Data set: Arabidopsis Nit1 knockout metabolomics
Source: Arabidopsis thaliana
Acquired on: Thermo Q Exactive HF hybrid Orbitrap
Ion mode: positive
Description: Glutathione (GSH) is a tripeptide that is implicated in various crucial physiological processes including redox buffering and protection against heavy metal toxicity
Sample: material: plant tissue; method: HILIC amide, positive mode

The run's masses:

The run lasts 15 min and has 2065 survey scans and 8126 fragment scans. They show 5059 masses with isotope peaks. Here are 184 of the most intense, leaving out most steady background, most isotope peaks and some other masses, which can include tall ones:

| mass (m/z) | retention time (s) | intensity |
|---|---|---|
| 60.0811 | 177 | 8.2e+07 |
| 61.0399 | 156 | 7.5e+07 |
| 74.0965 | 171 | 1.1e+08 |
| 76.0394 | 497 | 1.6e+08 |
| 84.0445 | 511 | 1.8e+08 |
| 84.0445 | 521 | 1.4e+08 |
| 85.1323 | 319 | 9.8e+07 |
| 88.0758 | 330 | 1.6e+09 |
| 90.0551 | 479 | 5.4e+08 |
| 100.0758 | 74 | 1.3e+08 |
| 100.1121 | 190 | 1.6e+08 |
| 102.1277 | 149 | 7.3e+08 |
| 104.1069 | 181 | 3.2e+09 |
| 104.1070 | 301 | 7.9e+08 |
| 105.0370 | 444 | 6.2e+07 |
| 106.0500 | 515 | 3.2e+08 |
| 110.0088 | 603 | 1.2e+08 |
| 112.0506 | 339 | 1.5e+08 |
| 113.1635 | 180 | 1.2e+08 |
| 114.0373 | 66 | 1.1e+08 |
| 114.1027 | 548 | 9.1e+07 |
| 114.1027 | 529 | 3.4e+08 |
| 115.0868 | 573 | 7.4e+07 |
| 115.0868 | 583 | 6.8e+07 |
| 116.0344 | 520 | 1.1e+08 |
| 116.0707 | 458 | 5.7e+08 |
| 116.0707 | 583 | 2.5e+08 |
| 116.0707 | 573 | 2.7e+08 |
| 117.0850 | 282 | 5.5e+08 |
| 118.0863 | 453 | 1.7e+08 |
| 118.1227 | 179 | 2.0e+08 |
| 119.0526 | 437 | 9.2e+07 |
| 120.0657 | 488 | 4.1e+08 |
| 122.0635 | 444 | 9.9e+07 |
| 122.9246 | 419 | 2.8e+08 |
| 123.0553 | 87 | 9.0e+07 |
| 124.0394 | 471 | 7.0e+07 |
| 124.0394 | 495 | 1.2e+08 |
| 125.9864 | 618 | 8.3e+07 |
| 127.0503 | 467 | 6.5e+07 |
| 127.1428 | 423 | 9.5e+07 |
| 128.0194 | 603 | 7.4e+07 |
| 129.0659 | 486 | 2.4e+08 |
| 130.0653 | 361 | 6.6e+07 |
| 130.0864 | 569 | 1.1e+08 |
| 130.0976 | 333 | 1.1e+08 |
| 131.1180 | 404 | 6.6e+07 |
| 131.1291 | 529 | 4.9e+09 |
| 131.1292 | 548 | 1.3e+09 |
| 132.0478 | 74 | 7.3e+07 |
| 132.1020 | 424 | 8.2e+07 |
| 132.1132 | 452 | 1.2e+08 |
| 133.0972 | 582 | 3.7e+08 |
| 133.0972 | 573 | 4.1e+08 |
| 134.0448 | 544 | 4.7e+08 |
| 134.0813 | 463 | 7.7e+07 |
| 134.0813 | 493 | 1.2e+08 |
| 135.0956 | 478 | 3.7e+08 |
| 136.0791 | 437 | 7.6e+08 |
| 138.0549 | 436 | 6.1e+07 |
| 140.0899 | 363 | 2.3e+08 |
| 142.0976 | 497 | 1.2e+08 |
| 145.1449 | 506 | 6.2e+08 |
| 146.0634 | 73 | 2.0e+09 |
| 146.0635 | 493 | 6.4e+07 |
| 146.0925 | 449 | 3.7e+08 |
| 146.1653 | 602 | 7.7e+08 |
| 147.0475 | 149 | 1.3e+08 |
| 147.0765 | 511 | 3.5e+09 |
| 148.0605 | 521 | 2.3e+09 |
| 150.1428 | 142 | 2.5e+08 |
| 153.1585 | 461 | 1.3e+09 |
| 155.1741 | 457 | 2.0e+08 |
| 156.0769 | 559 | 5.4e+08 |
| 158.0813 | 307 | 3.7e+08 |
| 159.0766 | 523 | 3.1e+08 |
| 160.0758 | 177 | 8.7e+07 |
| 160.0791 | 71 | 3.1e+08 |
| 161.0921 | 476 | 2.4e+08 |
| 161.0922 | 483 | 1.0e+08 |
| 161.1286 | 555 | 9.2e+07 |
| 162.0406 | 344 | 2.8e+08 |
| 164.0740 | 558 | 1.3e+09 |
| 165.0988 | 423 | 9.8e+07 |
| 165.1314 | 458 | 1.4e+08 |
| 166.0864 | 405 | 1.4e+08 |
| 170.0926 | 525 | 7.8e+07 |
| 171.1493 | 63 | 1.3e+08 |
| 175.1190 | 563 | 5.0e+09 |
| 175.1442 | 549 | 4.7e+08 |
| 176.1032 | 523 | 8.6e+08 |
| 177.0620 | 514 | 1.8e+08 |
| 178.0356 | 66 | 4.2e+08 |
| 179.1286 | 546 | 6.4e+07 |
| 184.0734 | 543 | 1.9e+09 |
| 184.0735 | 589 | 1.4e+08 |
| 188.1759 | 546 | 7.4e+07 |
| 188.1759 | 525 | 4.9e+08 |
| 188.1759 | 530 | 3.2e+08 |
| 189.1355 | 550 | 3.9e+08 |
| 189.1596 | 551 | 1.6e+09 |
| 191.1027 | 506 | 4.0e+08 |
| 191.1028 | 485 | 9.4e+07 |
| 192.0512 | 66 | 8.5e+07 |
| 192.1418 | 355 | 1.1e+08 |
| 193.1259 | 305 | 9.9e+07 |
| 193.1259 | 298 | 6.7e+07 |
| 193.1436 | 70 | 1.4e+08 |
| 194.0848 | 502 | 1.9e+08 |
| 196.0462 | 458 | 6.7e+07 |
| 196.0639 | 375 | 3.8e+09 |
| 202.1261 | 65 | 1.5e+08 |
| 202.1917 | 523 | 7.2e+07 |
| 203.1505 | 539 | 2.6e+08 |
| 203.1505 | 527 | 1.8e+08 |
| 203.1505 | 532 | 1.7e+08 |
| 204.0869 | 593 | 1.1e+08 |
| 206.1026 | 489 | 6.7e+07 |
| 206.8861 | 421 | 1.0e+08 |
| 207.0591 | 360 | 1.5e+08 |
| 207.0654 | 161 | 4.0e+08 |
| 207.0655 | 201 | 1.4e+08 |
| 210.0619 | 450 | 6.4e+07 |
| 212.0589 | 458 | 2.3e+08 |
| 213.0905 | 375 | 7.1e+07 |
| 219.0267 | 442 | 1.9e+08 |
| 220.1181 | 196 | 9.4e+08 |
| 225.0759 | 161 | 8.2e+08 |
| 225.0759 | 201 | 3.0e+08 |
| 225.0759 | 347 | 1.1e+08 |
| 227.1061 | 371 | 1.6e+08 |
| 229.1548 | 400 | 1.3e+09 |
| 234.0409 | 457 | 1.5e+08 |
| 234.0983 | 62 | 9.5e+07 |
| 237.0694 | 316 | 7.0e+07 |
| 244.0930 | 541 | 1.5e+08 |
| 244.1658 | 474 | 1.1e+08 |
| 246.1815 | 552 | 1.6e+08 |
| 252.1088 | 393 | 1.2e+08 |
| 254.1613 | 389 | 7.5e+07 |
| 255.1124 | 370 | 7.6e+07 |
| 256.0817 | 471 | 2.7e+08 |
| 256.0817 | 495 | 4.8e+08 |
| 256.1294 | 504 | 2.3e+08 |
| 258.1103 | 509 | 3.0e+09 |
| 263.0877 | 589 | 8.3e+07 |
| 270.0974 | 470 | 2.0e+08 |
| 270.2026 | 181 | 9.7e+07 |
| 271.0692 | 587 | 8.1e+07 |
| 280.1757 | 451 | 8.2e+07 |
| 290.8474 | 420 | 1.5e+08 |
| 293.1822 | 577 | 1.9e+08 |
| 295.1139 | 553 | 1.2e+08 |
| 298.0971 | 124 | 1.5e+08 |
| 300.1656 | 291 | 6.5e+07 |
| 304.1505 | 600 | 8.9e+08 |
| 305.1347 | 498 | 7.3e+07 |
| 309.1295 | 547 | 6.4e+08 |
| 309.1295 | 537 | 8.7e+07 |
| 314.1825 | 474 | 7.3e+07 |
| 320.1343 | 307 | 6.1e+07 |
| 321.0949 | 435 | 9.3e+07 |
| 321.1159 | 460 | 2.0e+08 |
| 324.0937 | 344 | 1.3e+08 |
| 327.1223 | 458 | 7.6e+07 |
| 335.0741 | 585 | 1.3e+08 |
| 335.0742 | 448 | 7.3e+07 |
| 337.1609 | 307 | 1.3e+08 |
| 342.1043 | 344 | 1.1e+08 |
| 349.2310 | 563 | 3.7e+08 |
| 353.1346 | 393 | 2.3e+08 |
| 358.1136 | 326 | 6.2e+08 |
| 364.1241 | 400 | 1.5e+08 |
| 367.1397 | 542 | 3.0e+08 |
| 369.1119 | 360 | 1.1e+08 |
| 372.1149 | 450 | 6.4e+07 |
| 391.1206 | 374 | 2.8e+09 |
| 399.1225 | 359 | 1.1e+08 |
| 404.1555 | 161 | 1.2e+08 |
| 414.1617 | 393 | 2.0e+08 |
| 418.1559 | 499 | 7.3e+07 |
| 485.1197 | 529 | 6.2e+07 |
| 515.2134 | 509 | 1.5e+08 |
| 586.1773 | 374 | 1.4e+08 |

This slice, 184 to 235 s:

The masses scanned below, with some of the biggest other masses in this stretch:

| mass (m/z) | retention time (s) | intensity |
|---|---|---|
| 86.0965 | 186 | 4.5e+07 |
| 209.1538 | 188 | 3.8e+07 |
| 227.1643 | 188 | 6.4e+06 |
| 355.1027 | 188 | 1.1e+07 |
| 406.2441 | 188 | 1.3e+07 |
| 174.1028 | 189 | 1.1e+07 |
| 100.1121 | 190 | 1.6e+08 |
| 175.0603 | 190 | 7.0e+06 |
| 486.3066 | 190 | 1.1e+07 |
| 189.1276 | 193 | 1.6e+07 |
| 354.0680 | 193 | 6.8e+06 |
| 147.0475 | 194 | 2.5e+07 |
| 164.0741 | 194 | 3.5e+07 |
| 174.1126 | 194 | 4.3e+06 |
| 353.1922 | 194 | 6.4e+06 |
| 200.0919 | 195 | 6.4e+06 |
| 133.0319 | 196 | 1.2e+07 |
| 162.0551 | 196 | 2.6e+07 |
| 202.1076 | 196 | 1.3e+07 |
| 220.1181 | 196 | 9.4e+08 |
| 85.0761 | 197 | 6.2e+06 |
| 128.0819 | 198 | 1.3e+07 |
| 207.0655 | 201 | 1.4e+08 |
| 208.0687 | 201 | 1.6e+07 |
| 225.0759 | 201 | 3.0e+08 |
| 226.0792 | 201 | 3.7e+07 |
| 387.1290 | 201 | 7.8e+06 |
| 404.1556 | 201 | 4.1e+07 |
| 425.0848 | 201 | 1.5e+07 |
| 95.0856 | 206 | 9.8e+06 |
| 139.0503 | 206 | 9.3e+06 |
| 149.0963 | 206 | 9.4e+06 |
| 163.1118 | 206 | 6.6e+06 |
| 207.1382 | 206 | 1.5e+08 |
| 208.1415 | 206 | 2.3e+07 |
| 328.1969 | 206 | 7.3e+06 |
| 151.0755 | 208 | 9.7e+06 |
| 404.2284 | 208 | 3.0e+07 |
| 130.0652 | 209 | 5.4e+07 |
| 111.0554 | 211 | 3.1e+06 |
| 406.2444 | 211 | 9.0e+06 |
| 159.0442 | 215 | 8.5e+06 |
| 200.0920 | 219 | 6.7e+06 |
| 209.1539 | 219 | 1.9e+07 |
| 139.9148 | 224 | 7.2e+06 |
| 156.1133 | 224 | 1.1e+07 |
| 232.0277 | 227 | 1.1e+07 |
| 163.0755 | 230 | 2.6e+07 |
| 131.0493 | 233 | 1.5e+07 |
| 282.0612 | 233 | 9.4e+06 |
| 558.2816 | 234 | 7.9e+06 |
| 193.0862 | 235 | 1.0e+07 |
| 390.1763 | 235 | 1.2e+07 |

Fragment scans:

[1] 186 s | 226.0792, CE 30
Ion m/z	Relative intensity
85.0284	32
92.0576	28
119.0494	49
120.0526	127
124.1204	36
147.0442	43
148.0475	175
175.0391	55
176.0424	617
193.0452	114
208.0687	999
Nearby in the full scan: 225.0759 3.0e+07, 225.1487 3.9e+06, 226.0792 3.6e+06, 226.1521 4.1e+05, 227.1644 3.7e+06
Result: Neutral losses: H2O to 208.0687. The ion is C11H13O5+. The selected precursor is its M+1 isotope peak.

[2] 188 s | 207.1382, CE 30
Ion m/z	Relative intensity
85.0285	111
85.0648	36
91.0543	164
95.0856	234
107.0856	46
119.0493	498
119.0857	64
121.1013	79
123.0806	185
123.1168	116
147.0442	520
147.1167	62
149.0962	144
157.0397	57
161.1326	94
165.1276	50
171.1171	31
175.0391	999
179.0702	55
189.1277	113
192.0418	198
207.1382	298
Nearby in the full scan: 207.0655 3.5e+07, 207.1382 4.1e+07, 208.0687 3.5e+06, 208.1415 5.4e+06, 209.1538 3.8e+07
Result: Neutral losses: H2O to 189.1277. The ion is C13H19O2+.

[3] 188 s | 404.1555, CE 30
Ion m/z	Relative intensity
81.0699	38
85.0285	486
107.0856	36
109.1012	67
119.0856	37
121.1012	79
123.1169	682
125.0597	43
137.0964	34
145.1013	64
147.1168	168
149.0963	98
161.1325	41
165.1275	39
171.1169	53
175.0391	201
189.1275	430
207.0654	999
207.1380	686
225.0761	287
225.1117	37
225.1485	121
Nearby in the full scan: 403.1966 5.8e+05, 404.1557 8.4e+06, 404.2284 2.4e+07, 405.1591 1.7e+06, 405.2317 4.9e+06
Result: [M+NH4]+ of C17H22O10; a weak lead is Sinapic acid O-glucoside, COc1cc(C=CC(=O)O)cc(OC)c1OC1OC(CO)C(O)C(O)C1O or something close to it. (p = 0.52) The spectrum may be mixed.
Candidates for C17H22O10 [M+NH4]+, with the chance of each: Sinapic acid O-glucoside, COc1cc(C=CC(=O)O)cc(OC)c1OC1OC(CO)C(O)C(O)C1O, p=0.25; Sinapoylhexoside, COc1cc(C=CC(=O)OC2OC(CO)C(O)C(O)C2O)cc(OC)c1O, p=0.24; something else, p=0.51

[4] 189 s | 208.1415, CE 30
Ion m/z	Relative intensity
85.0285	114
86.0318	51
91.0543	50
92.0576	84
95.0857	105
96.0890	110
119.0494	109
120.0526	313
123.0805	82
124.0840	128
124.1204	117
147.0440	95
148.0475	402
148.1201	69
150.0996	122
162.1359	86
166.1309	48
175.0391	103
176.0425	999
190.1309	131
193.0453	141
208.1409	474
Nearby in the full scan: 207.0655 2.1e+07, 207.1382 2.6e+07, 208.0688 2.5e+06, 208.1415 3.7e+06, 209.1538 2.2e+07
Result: Neutral losses: H2O to 190.1309. The ion is C13H19O2+. The selected precursor is its M+1 isotope peak.

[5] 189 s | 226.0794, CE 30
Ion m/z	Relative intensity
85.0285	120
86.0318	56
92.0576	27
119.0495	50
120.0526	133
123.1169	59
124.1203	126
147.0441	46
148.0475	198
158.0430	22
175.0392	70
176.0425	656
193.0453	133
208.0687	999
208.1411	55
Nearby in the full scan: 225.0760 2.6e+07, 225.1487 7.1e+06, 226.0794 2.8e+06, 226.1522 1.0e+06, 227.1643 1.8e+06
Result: Neutral losses: H2O to 208.0687. The ion is C11H13O5+. The selected precursor is its M+1 isotope peak.

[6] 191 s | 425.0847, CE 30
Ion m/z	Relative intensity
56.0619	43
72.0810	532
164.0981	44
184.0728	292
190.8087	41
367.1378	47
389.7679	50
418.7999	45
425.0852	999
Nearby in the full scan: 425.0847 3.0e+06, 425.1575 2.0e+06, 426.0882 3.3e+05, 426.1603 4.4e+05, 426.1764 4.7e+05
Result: Comes out with scan 3, and together they fit one molecule, C17H22O10, as [M+NH4]+ there and [M+K]+ here. Without that clue: Fragments with one fitting formula: 72.0810 C4H10N+. Formula candidates: C18H21N2O6S2+, score 0.09.

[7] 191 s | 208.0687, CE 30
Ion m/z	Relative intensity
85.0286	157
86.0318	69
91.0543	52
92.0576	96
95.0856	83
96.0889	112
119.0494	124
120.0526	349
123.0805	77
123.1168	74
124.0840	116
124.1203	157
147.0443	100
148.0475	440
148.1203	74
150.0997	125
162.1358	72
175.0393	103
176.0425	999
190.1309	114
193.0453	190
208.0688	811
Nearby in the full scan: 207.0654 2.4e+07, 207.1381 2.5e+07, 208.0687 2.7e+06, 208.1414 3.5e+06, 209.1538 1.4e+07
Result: Neutral losses: CH4O to 176.0425, C2H4O2 to 148.0475. The ion is C11H11O4+. The selected precursor is its M+1 isotope peak. The spectrum may be mixed.

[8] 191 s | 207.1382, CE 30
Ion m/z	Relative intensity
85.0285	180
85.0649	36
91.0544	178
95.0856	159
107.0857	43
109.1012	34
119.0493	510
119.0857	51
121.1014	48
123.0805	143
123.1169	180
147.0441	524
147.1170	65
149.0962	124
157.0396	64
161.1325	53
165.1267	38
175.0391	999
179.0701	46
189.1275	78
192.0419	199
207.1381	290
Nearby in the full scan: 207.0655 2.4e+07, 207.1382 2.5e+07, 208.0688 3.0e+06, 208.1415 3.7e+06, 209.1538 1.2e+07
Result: Peaks explained: 123.1169 C9H15+, 119.0493 C8H7O+, 91.0544 C7H7+, 85.0285 C4H5O2+. The ion is C13H19O2+.

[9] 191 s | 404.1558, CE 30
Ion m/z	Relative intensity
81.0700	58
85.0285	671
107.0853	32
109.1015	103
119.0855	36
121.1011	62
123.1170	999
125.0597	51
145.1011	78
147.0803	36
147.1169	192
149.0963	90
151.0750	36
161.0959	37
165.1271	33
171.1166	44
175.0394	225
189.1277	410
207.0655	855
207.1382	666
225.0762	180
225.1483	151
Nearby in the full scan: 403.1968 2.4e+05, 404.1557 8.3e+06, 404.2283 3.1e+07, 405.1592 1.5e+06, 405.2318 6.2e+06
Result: [M+NH4]+ of C17H22O10; a weak lead is Sinapic acid O-glucoside, COc1cc(C=CC(=O)O)cc(OC)c1OC1OC(CO)C(O)C(O)C1O or something close to it. (p = 0.52) The spectrum may be mixed.
Candidates for C17H22O10 [M+NH4]+, with the chance of each: Sinapic acid O-glucoside, COc1cc(C=CC(=O)O)cc(OC)c1OC1OC(CO)C(O)C(O)C1O, p=0.25; Sinapoylhexoside, COc1cc(C=CC(=O)OC2OC(CO)C(O)C(O)C2O)cc(OC)c1O, p=0.24; something else, p=0.51

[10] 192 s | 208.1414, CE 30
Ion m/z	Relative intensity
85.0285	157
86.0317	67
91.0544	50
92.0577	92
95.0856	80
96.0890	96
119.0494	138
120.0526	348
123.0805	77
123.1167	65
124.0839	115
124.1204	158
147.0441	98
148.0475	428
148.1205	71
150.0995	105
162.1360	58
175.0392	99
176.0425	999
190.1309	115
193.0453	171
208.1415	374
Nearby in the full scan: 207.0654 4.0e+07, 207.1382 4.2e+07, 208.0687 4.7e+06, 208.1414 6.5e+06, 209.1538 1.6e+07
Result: Neutral losses: H2O to 190.1309. The ion is C13H19O2+. The selected precursor is its M+1 isotope peak.

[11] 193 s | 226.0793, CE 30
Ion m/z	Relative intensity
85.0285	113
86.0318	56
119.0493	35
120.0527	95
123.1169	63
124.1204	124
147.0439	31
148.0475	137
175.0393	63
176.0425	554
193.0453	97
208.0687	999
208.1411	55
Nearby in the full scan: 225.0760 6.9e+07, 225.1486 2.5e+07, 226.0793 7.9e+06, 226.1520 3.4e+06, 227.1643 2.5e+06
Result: Neutral losses: H2O to 208.0687. The ion is C11H13O5+. The selected precursor is its M+1 isotope peak.

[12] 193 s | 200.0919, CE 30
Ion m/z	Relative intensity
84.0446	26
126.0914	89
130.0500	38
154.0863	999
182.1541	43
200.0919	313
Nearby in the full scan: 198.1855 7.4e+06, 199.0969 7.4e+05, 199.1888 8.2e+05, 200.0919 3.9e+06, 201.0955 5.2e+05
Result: The ion is C9H14NO4+. (p = 1.00)

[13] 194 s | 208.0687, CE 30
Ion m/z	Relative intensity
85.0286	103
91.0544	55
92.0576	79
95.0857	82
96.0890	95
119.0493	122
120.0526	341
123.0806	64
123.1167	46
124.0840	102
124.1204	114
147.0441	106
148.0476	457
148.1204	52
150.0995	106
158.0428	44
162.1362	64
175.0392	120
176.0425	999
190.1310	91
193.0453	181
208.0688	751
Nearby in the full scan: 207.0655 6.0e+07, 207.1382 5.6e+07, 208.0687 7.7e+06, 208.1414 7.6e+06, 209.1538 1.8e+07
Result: Neutral losses: CH4O to 176.0425, C2H4O2 to 148.0476. The ion is C11H11O4+. The selected precursor is its M+1 isotope peak.

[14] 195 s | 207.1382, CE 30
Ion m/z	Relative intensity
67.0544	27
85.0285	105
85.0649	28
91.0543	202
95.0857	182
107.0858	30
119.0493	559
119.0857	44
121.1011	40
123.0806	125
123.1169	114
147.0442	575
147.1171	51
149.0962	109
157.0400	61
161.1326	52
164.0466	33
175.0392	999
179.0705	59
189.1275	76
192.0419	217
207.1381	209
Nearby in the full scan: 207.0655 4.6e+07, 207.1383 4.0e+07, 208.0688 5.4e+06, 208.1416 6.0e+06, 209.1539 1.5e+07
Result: Assigned ions: 149.0962 C10H13O+, 123.1169 C9H15+, 123.0806 C8H11O+, 119.0493 C8H7O+, 95.0857 C7H11+, 91.0543 C7H7+. The ion is C13H19O2+. The spectrum may be mixed.

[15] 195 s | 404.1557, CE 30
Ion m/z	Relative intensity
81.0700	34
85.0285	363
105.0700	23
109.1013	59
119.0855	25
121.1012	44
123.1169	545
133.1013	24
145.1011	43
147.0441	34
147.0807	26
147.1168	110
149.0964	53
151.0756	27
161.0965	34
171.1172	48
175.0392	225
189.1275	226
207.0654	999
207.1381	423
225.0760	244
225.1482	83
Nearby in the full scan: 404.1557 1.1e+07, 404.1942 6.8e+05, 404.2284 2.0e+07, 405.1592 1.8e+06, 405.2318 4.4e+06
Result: Peaks explained: 207.1381 C13H19O2+, 207.0654 C11H11O4+, 123.1169 C9H15+. [M+NH4]+ of C17H22O10; a weak lead is Sinapic acid O-glucoside, COc1cc(C=CC(=O)O)cc(OC)c1OC1OC(CO)C(O)C(O)C1O or something close to it. (p = 0.52) The spectrum may be mixed.
Candidates for C17H22O10 [M+NH4]+, with the chance of each: Sinapic acid O-glucoside, COc1cc(C=CC(=O)O)cc(OC)c1OC1OC(CO)C(O)C(O)C1O, p=0.25; Sinapoylhexoside, COc1cc(C=CC(=O)OC2OC(CO)C(O)C(O)C2O)cc(OC)c1O, p=0.24; something else, p=0.51

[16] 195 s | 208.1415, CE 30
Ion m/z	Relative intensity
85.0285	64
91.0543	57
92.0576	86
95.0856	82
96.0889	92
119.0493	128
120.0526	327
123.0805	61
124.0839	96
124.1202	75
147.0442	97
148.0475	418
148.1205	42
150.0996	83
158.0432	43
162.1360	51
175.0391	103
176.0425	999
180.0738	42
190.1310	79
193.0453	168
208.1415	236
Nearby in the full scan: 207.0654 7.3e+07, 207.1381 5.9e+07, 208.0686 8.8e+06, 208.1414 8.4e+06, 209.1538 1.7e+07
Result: The ion is C13H19O2+. The selected precursor is its M+1 isotope peak. The spectrum may be mixed.

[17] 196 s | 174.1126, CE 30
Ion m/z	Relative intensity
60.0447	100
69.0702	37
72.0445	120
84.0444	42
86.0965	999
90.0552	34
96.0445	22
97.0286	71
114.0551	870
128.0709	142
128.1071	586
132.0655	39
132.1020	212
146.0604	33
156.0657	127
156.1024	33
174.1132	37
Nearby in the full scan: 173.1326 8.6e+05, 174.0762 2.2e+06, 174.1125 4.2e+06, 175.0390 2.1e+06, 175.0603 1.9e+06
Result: Neutral losses: C2H2O to 132.1020, CH2O2 to 128.1071, C2H6O to 128.0709. Ion formula probably C8H16NO3+. The call may need more than this one scan. (p = 0.77)

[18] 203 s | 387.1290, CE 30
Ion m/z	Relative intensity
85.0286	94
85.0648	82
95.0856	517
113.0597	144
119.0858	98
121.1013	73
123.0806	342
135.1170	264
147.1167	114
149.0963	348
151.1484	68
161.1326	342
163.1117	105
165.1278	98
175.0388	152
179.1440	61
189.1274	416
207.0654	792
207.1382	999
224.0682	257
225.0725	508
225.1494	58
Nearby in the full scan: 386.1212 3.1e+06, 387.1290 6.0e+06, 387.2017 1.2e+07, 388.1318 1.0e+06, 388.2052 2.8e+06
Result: This mass peaks at the same time as that of scan 3, and the two masses fit one molecule, C17H22O10, as [M+NH4]+ there and [M+H]+ here. From this scan alone: Neutral losses: C6H12O6 to 207.0654. [M+H]+ of C17H22O10; a weak lead is Sinapoylhexoside, COc1cc(C=CC(=O)OC2OC(CO)C(O)C(O)C2O)cc(OC)c1O or something close to it. (p = 0.57) The spectrum may be mixed.

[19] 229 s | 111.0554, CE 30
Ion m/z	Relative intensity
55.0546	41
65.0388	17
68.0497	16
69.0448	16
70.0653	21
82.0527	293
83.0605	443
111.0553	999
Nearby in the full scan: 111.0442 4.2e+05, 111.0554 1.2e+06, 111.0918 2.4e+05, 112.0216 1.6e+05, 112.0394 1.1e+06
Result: Neutral losses: CO to 83.0605. Assigned product ions: 83.0605 C4H7N2+, 55.0546 C4H7+. [M+H]+ of C5H6N2O; best candidate, uncertain: Imidazole-4-acetaldehyde, O=CCc1c[nH]cn1. (p = 0.66). Likely class: Azoles.
Candidates for C5H6N2O [M+H]+, with the chance of each: Imidazole-4-acetaldehyde, O=CCc1c[nH]cn1, p=0.66; something else, p=0.34

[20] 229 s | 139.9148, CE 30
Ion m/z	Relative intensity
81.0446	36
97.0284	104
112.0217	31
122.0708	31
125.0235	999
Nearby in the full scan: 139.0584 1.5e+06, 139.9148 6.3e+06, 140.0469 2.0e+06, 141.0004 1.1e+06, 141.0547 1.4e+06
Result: No confident match or formula.

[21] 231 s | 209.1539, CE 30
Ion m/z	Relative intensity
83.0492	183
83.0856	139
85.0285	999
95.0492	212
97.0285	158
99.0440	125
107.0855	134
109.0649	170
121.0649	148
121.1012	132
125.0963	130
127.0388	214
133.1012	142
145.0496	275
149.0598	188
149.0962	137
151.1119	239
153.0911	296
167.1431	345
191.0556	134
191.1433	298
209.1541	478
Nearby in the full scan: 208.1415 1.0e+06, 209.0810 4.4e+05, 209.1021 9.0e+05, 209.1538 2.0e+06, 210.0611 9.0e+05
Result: Precursor ion composition C13H21O2+; no structure assigned.

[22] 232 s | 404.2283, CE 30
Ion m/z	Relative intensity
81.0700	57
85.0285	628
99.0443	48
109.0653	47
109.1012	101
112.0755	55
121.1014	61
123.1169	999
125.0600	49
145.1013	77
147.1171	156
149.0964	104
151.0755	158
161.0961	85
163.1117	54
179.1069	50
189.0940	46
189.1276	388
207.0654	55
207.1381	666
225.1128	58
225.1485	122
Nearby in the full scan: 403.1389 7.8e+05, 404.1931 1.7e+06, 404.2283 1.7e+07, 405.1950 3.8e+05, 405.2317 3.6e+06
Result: The ion is C19H34NO8+. (p = 0.99)

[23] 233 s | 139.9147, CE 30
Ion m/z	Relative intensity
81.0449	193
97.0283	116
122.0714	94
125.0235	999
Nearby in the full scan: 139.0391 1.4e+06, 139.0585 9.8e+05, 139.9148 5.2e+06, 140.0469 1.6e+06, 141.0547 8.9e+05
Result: Unassigned.

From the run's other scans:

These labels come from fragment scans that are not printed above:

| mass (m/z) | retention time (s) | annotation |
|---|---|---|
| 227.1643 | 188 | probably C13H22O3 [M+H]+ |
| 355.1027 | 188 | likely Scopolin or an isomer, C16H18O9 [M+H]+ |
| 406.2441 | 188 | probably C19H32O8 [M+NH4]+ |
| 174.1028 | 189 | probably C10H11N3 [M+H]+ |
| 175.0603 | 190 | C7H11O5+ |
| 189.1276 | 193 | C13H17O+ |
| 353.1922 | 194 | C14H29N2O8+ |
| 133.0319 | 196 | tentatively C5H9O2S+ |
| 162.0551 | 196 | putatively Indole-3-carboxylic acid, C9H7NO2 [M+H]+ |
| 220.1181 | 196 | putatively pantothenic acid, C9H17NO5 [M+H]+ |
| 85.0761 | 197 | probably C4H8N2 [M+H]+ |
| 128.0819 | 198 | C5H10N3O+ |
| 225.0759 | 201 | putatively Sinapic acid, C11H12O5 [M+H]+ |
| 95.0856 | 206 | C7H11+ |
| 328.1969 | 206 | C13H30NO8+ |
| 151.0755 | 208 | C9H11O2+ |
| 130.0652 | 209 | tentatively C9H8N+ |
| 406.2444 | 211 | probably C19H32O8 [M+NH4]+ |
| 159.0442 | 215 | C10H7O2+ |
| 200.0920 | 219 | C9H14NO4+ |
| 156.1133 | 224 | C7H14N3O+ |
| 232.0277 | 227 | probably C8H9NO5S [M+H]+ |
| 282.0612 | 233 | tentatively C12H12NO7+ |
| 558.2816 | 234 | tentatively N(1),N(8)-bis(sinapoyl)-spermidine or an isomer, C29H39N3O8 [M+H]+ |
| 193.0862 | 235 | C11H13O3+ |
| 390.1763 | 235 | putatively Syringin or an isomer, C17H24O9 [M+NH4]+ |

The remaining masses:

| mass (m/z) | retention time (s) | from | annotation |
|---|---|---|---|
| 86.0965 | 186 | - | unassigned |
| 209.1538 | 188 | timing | probably [M+H-H2O]+ of the molecule that gives 227.1643 (C13H22O3) |
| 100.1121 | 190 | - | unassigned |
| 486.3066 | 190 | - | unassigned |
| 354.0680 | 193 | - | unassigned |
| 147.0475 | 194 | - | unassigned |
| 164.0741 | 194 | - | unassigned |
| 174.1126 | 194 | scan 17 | tentatively C8H16NO3+ |
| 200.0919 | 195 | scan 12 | C9H14NO4+ |
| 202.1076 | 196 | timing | probably [M+H-H2O]+ of the molecule that gives 220.1181 (putatively pantothenic acid) |
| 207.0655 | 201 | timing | probably [M+H-H2O]+ of the molecule that gives 225.0759 (putatively Sinapic acid) |
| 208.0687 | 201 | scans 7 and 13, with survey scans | probably an isotope peak of 207.0655 |
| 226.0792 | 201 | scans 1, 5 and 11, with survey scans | probably an isotope peak of 225.0759 |
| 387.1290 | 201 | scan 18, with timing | tentatively Sinapoylhexoside or an isomer, C17H22O10 [M+H]+ (the spectrum may be mixed), though it may just be [M+H]+ of the molecule that gives 404.1556 (tentatively Sinapic acid O-glucoside or an isomer) |
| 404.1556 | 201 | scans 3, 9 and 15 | tentatively Sinapic acid O-glucoside or an isomer, C17H22O10 [M+NH4]+ (the spectrum may be mixed) |
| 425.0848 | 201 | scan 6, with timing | probably [M+K]+ of the molecule that gives 404.1556 (tentatively Sinapic acid O-glucoside or an isomer) |
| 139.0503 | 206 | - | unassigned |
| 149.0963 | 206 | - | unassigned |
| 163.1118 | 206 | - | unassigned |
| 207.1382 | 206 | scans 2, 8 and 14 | probably C13H19O2+ |
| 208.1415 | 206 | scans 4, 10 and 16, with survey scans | probably an isotope peak of 207.1382 |
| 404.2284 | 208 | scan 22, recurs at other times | C19H34NO8+ (perhaps background, or a peak's tail) |
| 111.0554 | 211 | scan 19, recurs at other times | tentatively Imidazole-4-acetaldehyde, C5H6N2O [M+H]+ (perhaps background, or a peak's tail) |
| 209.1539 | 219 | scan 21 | C13H21O2+ |
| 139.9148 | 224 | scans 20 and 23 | unassigned |
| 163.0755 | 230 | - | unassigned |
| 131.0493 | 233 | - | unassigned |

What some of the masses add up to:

- At 188 s, 2 masses probably come from one molecule, C13H22O3: 227.1643 [M+H]+ and 209.1538 [M+H-H2O]+.
- At 196 s, 2 masses probably come from one molecule, putatively pantothenic acid (C9H17NO5): 220.1181 [M+H]+ and 202.1076 [M+H-H2O]+.
- At 201 s, 2 masses probably come from one molecule, putatively Sinapic acid (C11H12O5): 225.0759 [M+H]+ and 207.0655 [M+H-H2O]+.
- At 201 s, 2 masses probably come from one molecule, tentatively Sinapic acid O-glucoside or an isomer (C17H22O10): 404.1556 [M+NH4]+ and 425.0848 [M+K]+.